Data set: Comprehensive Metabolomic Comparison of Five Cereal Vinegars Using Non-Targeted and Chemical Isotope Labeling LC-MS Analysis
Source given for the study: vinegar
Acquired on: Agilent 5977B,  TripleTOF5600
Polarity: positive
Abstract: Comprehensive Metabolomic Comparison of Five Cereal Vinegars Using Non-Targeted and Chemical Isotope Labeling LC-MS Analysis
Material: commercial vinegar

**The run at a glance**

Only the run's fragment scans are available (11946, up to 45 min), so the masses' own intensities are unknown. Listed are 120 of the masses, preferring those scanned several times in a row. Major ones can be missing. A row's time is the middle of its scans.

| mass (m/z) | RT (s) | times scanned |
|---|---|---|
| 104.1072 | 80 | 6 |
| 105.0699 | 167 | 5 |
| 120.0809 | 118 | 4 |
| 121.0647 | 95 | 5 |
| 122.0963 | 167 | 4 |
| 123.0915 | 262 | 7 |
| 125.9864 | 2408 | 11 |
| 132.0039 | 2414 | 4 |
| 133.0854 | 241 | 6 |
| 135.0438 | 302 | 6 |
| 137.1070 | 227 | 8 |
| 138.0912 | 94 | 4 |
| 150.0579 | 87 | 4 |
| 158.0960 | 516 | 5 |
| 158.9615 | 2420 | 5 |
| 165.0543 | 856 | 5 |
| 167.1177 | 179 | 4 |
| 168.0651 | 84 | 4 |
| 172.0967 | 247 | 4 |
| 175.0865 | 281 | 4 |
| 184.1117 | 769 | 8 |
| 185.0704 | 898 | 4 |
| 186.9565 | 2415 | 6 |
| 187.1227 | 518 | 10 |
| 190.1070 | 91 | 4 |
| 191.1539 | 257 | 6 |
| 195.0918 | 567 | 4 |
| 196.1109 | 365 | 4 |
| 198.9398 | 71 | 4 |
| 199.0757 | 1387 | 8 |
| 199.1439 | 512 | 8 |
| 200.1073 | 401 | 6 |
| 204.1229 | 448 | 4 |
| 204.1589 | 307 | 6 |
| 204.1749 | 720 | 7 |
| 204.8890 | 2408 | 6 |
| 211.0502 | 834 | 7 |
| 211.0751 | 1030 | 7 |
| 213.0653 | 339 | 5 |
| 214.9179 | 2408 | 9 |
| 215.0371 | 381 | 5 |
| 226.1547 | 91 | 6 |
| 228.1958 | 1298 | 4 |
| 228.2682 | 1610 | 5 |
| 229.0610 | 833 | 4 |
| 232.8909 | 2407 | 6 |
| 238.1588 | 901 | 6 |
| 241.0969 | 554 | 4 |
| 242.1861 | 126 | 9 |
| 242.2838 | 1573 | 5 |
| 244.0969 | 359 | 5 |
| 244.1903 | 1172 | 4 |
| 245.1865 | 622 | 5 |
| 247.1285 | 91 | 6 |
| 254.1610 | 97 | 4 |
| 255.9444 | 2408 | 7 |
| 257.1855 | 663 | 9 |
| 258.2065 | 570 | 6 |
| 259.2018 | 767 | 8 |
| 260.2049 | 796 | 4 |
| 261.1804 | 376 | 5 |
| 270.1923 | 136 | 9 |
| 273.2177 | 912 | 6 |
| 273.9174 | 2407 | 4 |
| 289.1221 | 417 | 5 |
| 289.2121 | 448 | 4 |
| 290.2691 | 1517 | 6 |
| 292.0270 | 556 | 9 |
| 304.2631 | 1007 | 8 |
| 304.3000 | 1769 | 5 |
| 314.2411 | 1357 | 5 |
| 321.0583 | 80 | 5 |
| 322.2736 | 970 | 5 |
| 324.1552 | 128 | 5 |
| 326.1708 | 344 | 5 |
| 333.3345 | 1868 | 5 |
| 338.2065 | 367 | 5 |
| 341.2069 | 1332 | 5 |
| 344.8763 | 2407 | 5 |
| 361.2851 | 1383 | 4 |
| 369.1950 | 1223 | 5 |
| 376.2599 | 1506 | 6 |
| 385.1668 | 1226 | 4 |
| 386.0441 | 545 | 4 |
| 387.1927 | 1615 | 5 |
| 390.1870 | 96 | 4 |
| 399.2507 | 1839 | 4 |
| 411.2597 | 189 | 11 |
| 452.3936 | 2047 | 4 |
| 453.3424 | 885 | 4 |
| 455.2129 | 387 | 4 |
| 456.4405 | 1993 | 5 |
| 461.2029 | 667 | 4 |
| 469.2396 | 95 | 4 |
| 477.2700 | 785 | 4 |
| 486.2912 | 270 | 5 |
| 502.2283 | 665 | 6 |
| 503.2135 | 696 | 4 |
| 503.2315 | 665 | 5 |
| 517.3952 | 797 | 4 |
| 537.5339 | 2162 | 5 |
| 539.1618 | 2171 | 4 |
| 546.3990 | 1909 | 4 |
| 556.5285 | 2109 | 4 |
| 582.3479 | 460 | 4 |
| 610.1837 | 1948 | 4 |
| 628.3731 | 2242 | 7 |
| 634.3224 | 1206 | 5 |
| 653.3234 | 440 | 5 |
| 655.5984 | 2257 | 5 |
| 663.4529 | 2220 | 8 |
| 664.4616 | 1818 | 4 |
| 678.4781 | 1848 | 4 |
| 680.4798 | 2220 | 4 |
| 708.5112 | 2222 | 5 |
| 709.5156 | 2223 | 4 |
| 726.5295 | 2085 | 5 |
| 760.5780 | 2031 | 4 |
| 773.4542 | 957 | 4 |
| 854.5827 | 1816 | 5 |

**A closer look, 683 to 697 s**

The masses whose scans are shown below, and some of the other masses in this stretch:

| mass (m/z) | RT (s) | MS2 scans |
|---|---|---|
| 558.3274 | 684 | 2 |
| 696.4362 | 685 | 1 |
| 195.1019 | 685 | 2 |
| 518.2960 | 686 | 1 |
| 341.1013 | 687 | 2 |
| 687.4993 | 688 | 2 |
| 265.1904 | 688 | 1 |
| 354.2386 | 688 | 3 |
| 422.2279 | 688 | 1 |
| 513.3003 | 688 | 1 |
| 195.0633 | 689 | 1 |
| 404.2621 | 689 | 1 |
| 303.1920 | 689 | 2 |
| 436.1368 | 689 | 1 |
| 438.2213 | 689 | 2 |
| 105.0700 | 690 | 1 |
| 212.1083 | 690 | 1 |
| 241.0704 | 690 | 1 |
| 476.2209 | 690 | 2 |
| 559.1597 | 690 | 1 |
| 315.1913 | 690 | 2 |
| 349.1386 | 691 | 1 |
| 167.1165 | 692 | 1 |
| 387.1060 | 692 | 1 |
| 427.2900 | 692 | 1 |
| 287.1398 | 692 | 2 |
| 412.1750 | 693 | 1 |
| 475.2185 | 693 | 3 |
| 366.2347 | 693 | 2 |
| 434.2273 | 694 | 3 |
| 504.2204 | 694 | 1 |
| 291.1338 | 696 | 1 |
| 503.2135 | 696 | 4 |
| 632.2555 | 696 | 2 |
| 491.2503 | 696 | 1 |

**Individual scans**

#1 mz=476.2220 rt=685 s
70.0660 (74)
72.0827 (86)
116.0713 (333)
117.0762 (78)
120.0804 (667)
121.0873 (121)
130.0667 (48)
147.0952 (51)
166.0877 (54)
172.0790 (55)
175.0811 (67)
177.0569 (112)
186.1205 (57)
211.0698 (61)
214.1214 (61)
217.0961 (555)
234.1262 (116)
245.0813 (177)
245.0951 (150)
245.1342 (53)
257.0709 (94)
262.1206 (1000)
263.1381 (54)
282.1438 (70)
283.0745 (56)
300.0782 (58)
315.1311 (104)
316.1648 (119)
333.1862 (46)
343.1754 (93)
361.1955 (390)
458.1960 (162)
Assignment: Composition C23H31N4O7+; not identified further. The selected precursor is its M+1 isotope peak. Estimated probability 0.90.

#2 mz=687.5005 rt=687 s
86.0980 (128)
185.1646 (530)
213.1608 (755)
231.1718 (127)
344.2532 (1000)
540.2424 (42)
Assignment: Composition C34H67N6O8+; not identified further. Estimated probability 0.98.
Peak assignments:
185.1646 C10H21N2O+
213.1608 C11H21N2O2+
231.1718 C11H23N2O3+

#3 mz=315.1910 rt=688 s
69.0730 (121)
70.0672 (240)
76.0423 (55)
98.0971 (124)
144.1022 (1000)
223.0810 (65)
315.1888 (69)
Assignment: C15H27N2O5+; most likely C15H26N2O5 as [M+H]+. No structure assigned. Estimated probability 0.88. Class: Carboxylic acids and derivatives.
Peak assignments:
98.0971 C6H12N+
144.1022 C7H14NO2+
315.1888 C15H27N2O5+ (precursor)

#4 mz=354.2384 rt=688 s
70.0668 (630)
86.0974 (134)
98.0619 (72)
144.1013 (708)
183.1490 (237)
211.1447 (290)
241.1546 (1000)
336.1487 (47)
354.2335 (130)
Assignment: C18H32N3O4+; most likely C18H31N3O4 as [M+H]+. No structure assigned. Estimated probability 0.99.
Peak assignments:
86.0974 C5H12N+
144.1013 C7H14NO2+
183.1490 C10H19N2O+
211.1447 C11H19N2O2+
241.1546 C12H21N2O3+

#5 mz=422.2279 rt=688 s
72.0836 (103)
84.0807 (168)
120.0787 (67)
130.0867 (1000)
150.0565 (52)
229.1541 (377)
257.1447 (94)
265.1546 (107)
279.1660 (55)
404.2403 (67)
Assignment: C21H32N3O6+; most likely C21H31N3O6 as [M+H]+. No structure assigned. Estimated probability 0.92.
Peak assignments:
84.0807 C5H10N+
130.0867 C6H12NO2+
229.1541 C11H21N2O3+
265.1546 C14H21N2O3+

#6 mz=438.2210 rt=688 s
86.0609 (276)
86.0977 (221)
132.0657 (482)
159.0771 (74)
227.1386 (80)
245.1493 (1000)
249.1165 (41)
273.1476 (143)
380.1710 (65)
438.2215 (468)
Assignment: C21H32N3O7+; most likely C21H31N3O7 as [M+H]+. No structure assigned. Estimated probability 0.97.
Peak assignments:
86.0609 C4H8NO+
86.0977 C5H12N+
132.0657 C5H10NO3+
159.0771 C6H11N2O3+
227.1386 C11H19N2O3+
245.1493 C11H21N2O4+
380.1710 C19H26NO7+ (loss of C2H6N2)
438.2215 C21H32N3O7+ (precursor)

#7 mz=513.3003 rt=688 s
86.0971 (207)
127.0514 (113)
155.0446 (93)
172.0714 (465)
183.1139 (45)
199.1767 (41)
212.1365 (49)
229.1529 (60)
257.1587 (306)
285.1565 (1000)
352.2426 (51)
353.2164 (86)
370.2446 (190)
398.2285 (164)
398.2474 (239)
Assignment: C23H41N6O7+; most likely C23H40N6O7 as [M+H]+. No structure assigned. Estimated probability 0.94.
Peak assignments:
86.0971 C5H12N+
127.0514 C5H7N2O2+
155.0446 C6H7N2O3+
172.0714 C6H10N3O3+
183.1139 C9H15N2O2+
212.1365 C5H18N5O4+
257.1587 C6H21N6O5+
285.1565 C12H21N4O4+
353.2164 C12H29N6O6+
370.2446 C17H32N5O4+
398.2285 C19H32N3O6+

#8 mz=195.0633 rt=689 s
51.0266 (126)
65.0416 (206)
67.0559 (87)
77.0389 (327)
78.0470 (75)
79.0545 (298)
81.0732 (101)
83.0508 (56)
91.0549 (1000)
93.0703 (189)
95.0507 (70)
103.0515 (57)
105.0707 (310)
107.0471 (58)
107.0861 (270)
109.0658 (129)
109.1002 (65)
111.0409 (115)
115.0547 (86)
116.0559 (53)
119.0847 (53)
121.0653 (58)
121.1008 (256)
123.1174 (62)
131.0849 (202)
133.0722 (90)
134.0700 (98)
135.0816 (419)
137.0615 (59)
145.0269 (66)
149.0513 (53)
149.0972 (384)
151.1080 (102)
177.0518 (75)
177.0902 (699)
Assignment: Fragments with one fitting formula: 109.0658 C7H9O+, 93.0703 C7H9+, 79.0545 C6H7+. Formula: undetermined. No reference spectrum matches.

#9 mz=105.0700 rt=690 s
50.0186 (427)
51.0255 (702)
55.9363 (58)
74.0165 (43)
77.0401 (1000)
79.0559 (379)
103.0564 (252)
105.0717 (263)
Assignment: Composition C8H9+; not identified further. This scan alone may not settle the call. Some main peaks are unassigned, so the spectrum may be mixed.

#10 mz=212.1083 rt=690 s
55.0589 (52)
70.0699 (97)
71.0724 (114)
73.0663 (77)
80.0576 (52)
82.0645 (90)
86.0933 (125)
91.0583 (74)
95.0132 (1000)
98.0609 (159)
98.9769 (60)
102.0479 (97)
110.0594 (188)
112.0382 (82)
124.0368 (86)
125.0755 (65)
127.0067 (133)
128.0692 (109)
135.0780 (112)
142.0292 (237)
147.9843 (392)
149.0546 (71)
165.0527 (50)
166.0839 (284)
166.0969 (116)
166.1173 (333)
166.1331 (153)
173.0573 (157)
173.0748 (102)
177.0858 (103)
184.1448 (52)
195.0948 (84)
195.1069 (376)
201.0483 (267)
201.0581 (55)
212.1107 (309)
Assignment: Formula: undetermined. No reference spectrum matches.

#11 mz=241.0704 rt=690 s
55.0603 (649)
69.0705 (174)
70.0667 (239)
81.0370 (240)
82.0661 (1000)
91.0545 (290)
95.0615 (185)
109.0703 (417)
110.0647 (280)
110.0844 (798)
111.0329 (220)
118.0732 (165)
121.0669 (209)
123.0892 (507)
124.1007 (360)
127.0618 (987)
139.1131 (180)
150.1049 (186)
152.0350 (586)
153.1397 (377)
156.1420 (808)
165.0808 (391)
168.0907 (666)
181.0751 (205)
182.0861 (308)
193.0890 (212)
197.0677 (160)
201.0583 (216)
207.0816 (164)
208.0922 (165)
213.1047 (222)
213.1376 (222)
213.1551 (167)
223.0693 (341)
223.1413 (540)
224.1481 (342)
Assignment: Fragments with one fitting formula: 95.0615 C5H7N2+, 91.0545 C7H7+, 82.0661 C5H8N+, 69.0705 C5H9+. Formula: undetermined. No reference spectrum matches.

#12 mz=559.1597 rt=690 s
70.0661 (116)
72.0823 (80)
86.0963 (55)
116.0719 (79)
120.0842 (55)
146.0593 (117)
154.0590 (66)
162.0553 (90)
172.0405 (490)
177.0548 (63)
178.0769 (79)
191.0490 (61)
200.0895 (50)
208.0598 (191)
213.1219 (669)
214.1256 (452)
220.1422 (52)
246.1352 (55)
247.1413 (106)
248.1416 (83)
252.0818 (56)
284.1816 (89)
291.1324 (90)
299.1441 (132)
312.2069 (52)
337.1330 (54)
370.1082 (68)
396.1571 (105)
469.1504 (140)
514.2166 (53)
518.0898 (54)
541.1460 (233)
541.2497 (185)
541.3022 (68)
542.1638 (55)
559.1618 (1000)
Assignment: Fragments with one fitting formula: 116.0719 C5H10NO2+, 86.0963 C5H12N+, 70.0661 C4H8N+. Formula: undetermined. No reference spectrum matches.

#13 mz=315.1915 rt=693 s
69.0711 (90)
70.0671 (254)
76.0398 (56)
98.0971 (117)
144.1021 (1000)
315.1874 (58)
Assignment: C15H27N2O5+; most likely C15H26N2O5 as [M+H]+. No structure assigned. Estimated probability 0.89. Class: Carboxylic acids and derivatives.
Peak assignments:
69.0711 C5H9+
76.0398 C2H6NO2+
98.0971 C6H12N+
144.1021 C7H14NO2+

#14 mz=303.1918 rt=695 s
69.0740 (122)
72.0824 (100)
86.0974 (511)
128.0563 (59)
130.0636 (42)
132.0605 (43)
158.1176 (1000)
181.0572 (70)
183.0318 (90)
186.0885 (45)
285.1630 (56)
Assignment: Fragments with one fitting formula: 86.0974 C5H12N+. Formula candidates: C14H27N2O5+ 0.24. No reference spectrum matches.

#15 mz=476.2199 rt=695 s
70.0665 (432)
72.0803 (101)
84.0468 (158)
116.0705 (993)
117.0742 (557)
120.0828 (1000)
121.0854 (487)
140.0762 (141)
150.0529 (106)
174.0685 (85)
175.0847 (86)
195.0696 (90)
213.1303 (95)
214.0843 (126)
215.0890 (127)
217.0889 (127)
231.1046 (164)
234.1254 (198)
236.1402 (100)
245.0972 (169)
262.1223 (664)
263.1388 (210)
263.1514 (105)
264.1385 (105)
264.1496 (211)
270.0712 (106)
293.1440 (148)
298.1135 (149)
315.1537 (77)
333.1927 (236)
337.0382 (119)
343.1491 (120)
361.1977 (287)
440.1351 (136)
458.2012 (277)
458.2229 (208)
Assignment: Ion formula probably C23H31N4O7+. The selected precursor is its M+1 isotope peak. Estimated probability 0.65.

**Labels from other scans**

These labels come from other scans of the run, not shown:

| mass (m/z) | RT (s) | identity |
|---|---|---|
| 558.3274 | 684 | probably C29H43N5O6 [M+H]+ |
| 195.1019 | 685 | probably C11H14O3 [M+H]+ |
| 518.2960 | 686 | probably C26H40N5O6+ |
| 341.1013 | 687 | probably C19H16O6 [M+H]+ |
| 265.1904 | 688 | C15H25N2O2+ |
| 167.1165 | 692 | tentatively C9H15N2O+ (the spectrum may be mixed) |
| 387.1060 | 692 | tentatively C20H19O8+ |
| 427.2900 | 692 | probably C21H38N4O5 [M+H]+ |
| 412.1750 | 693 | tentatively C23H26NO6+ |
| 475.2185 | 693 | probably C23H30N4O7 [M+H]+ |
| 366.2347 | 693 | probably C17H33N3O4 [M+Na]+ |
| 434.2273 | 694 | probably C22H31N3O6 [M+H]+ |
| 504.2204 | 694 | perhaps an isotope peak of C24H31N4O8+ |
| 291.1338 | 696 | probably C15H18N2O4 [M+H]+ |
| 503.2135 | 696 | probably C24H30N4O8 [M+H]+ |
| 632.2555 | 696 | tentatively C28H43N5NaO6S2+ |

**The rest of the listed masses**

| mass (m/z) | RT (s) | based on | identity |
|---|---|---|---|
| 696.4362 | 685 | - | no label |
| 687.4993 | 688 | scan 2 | C34H67N6O8+ |
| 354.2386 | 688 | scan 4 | probably C18H31N3O4 [M+H]+ |
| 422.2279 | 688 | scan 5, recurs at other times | probably C21H31N3O6 [M+H]+ (perhaps background, or a peak's tail) |
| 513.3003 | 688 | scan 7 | probably C23H40N6O7 [M+H]+ |
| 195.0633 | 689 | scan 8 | no label |
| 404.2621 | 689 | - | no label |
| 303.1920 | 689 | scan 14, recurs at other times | no label (perhaps background, or a peak's tail) |
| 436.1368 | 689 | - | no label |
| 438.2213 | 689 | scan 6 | probably C21H31N3O7 [M+H]+ |
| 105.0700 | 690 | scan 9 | probably C8H9+ (the spectrum may be mixed) |
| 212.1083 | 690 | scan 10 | no label |
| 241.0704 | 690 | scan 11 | no label |
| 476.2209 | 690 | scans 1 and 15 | perhaps an isotope peak of C23H31N4O7+ |
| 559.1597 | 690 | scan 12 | no label |
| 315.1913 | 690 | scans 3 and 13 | probably C15H26N2O5 [M+H]+ |
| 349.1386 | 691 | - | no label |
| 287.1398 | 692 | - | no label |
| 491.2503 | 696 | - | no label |